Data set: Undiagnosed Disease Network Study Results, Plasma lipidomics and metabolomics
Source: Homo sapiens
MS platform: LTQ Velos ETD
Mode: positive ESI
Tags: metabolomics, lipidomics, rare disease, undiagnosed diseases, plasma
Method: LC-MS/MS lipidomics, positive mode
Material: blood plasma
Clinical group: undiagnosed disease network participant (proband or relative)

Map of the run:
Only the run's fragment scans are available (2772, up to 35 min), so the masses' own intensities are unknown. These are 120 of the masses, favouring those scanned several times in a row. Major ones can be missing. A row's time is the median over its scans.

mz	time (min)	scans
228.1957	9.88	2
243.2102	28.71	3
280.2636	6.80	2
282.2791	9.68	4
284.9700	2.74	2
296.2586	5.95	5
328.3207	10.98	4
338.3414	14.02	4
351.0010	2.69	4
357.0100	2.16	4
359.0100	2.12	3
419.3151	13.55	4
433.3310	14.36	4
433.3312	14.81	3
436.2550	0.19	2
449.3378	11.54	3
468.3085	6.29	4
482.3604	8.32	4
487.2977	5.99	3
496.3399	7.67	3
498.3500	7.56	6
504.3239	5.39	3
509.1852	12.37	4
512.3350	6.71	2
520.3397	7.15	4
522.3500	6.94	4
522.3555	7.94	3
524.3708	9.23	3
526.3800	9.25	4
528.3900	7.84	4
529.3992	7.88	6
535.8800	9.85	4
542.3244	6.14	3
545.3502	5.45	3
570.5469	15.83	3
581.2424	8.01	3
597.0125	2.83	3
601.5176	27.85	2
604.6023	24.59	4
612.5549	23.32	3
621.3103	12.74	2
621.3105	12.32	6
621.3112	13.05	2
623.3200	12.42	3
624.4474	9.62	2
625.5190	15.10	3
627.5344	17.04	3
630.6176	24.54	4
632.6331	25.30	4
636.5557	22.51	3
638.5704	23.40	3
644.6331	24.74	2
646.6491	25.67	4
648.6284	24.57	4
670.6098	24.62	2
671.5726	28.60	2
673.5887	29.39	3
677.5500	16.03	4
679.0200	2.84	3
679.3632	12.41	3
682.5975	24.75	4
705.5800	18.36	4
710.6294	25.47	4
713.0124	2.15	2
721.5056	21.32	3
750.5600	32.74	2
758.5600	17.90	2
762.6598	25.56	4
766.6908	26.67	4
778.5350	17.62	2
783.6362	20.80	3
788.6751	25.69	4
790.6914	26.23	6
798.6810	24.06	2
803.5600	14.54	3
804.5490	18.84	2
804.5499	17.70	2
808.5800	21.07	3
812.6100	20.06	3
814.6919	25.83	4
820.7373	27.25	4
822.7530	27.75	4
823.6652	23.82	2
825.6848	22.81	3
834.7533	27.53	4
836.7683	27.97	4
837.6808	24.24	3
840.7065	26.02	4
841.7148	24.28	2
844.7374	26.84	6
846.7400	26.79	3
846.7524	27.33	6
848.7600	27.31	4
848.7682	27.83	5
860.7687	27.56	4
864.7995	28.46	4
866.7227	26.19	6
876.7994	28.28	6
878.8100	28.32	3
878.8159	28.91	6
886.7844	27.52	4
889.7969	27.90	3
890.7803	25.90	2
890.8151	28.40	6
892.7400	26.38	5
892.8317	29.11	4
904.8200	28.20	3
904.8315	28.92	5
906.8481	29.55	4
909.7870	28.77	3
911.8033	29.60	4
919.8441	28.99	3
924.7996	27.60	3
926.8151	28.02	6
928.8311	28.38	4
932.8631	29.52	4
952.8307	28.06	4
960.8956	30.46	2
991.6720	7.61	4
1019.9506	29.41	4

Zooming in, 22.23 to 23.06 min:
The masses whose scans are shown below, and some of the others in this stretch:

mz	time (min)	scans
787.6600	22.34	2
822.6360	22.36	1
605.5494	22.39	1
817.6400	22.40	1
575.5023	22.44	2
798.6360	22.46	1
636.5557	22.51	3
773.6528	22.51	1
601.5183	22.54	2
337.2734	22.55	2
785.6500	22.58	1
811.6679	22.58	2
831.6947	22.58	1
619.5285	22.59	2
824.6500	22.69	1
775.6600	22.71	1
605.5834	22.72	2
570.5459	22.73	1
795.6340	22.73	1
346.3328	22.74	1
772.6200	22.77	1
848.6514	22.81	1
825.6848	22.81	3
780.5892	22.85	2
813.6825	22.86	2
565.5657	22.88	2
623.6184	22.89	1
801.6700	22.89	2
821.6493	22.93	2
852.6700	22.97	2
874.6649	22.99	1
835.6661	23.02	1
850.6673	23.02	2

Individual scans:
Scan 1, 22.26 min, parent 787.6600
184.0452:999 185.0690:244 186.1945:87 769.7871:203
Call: Best ion formula, uncertain: C45H90N2O6P+. What was isolated is the M+2 isotope of that ion.

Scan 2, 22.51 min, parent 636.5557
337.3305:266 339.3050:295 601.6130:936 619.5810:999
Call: The ion is C39H74NO5+. A better scan would help confirm this. Much of the strong signal is not assigned to this ion.

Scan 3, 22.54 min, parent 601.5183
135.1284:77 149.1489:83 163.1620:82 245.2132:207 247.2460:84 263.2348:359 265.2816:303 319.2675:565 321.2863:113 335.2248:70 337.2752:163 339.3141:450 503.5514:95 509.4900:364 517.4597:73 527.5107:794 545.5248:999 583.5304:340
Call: Best ion formula, uncertain: C39H69O4+.

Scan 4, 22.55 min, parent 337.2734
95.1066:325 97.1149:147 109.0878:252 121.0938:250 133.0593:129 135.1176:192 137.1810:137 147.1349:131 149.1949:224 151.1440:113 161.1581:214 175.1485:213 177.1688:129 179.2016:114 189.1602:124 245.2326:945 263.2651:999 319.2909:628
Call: Best ion formula, uncertain: C21H37O3+.

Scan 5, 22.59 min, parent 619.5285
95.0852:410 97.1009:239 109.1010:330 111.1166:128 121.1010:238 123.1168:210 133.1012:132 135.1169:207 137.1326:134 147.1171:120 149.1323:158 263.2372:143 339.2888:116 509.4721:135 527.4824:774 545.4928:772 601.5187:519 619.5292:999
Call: Likely formula C39H70O5 ([M+H]+, ion C39H71O5+). (p = 0.85).
Peak assignments: m/z 95.0852 C7H11+; m/z 97.1009 C7H13+; m/z 109.1010 C8H13+; m/z 111.1166 C8H15+; m/z 121.1010 C9H13+; m/z 123.1168 C9H15+; m/z 133.1012 C10H13+; m/z 135.1169 C10H15+; m/z 137.1326 C10H17+; m/z 147.1171 C11H15+; m/z 149.1323 C11H17+; m/z 263.2372 C18H31O+; m/z 339.2888 C21H39O3+; m/z 509.4721 C36H61O+; m/z 527.4824 C36H63O2+ (loss of C3H8O3); m/z 545.4928 C36H65O3+ (loss of C3H6O2); m/z 601.5187 C39H69O4+ (loss of H2O); m/z 619.5292 C39H71O5+ (precursor)

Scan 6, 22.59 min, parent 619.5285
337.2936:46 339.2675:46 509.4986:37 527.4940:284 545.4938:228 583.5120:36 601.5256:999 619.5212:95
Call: Best ion formula, uncertain: C39H71O5+.

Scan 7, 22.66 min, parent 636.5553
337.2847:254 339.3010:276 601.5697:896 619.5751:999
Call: Appears at about the same time as scan 5, and together they fit one molecule, C39H70O5, as [M+H]+ there and [M+NH4]+ here. So this ion is probably C39H74NO5+.

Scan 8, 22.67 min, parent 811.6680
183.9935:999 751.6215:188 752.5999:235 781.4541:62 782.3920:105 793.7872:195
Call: Best ion formula, uncertain: C47H92N2O6P+. A better scan would help confirm this.

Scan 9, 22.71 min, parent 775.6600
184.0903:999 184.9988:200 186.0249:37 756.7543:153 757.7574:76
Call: Best ion formula, uncertain: C44H90N2O6P+. What was isolated is the M+2 isotope of that ion.

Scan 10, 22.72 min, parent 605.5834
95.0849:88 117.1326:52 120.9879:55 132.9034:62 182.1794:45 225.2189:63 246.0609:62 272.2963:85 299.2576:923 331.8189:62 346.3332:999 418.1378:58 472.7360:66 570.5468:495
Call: Likely inorganic or metal-containing ion. A better scan would help confirm this. (p = 0.78)

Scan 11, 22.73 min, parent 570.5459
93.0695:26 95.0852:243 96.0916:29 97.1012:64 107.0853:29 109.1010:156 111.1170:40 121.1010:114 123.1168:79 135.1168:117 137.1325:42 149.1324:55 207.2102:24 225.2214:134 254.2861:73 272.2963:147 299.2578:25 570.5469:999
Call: By mass alone: 149.1324 C11H17+, 137.1325 C10H17+, 135.1168 C10H15+, 123.1168 C9H15+, 121.1010 C9H13+, 111.1170 C8H15+, 109.1010 C8H13+, 107.0853 C8H11+, 97.1012 C7H13+, 95.0852 C7H11+, 93.0695 C7H9+.

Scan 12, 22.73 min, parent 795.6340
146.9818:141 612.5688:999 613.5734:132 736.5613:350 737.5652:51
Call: Likely formula C44H89N2O6P ([M+Na]+, ion C44H89N2NaO6P+). (p = 0.78). Likely class: Sphingolipids.
Peak assignments: m/z 146.9818 C2H5NaO4P+; m/z 736.5613 C41H80NNaO6P+ (loss of C3H9N)

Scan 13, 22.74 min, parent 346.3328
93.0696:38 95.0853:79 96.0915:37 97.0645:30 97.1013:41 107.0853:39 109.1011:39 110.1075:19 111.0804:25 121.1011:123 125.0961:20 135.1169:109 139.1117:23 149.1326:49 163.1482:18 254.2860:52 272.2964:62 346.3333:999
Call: Formula candidates: C20H44NO3+ 0.15. By mass alone: 139.1117 C9H15O+, 135.1169 C10H15+, 125.0961 C8H13O+, 121.1011 C9H13+, 111.0804 C7H11O+, 109.1011 C8H13+, 107.0853 C8H11+, 97.1013 C7H13+, 95.0853 C7H11+, 93.0696 C7H9+.

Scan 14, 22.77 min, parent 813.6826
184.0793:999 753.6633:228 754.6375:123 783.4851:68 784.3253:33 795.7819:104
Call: Best ion formula, uncertain: C47H94N2O6P+. Much of the strong signal is not assigned to this ion.

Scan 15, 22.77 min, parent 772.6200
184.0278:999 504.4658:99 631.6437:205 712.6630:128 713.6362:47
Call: The ion is C44H87NO7P+. (p = 0.92). Likely class: Glycerophospholipids. A better scan would help confirm this.
Peak assignments: m/z 184.0278 C8H9O3P+•

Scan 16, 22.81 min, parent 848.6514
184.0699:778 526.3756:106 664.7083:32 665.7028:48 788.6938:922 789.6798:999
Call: Best ion formula, uncertain: C50H91NO7P+. A better scan would help confirm this.

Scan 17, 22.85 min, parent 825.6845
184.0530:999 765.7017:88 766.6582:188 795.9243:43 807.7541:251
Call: Probably SM 43:3;O2, C48H93N2O6P, as [M+H]+. A better scan would help confirm this. (p = 0.81)

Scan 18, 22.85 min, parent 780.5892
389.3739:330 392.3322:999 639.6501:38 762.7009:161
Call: Best ion formula, uncertain: C45H83NO7P+. (p = 0.72). Likely class: Glycerophospholipids.
Peak assignments: m/z 392.3322 C28H42N+

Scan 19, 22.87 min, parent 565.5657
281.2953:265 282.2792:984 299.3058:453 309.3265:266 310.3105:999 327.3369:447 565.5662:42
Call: [M+H]+ of C36H72N2O2; probably N-[2-(hexadecanoylamino)ethyl]octadecanamide, CCCCCCCCCCCCCCCCCC(=O)NCCNC(=O)CCCCCCCCCCCCCCC or a near isomer. (p = 0.73). Likely class: Fatty Acyls.
Peak assignments: m/z 281.2953 C18H37N2+; m/z 282.2792 C18H36NO+; m/z 299.3058 C18H39N2O+; m/z 309.3265 C20H41N2+; m/z 310.3105 C20H40NO+; m/z 327.3369 C20H43N2O+; m/z 565.5662 C36H73N2O2+ (precursor)

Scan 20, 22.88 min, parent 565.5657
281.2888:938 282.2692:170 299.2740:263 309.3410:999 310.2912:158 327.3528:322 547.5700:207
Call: The ion is C36H73N2O2+. A better scan would help confirm this. Much of the strong signal is not assigned to this ion.

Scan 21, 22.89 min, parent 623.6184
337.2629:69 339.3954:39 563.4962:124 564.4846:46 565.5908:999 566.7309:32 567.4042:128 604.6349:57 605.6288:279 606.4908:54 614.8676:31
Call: Likely inorganic or metal-containing ion. A better scan would help confirm this. (p = 0.78)

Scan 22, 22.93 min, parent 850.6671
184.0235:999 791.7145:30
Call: Best ion formula, uncertain: C50H93NO7P+.

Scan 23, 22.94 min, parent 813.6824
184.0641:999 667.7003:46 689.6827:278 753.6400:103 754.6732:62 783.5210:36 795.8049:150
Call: Best ion formula, uncertain: C47H94N2O6P+. A better scan would help confirm this. (p = 0.79)

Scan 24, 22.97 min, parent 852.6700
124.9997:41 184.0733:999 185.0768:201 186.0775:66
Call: Tentatively the lipid PC O-42:5 (C50H92NO7P, [M+H]+). What was isolated is the M+2 isotope of that ion. (p = 0.70)

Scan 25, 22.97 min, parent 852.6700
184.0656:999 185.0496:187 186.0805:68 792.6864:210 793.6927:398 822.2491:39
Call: Best ion formula, uncertain: C50H93NO7P+. What was isolated is the M+2 isotope of that ion. (p = 0.51)

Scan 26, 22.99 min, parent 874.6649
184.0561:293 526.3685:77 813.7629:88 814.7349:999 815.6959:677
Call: Best ion formula, uncertain: C52H93NO7P+. A better scan would help confirm this.

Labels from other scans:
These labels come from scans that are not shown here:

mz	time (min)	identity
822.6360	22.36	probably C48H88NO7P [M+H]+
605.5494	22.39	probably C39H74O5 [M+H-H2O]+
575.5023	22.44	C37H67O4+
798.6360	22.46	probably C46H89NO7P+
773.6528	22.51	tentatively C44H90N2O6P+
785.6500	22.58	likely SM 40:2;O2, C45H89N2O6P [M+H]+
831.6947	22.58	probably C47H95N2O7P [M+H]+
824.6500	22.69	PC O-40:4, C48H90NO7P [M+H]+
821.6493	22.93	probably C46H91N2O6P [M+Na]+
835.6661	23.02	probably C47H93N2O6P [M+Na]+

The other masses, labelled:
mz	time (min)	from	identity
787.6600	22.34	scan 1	perhaps an isotope peak of C45H90N2O6P+
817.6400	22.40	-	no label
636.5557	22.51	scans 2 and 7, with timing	probably [M+NH4]+ of the molecule that gives 619.5285 (C39H70O5)
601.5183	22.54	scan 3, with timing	probably [M+H-H2O]+ of the molecule that gives 619.5285 (C39H70O5)
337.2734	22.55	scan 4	tentatively C21H37O3+
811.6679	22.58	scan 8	tentatively C47H92N2O6P+
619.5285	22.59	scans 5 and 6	probably C39H70O5 [M+H]+
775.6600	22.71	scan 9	perhaps an isotope peak of C44H90N2O6P+
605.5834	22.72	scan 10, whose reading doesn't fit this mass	no label
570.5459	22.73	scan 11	no label
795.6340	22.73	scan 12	probably C44H89N2O6P [M+Na]+
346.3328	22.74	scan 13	no label
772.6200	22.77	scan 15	probably C44H87NO7P+
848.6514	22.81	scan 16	tentatively C50H91NO7P+
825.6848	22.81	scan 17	likely SM 43:3;O2, C48H93N2O6P [M+H]+
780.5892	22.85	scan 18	tentatively C45H83NO7P+
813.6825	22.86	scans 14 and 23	tentatively C47H94N2O6P+ (the spectrum may be mixed)
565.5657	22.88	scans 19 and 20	likely N-[2-(hexadecanoylamino)ethyl]octadecanamide or an isomer, C36H72N2O2 [M+H]+, usually a lab contaminant
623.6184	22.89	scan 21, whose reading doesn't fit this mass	no label
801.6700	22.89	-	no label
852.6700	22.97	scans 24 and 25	perhaps an isotope peak of C50H93NO7P+
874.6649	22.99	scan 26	tentatively C52H93NO7P+
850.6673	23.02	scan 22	tentatively C50H93NO7P+

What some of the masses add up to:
- At 22.59 min, 3 masses probably come from one molecule, C39H70O5: 619.5285 [M+H]+, 636.5557 [M+NH4]+ and 601.5183 [M+H-H2O]+.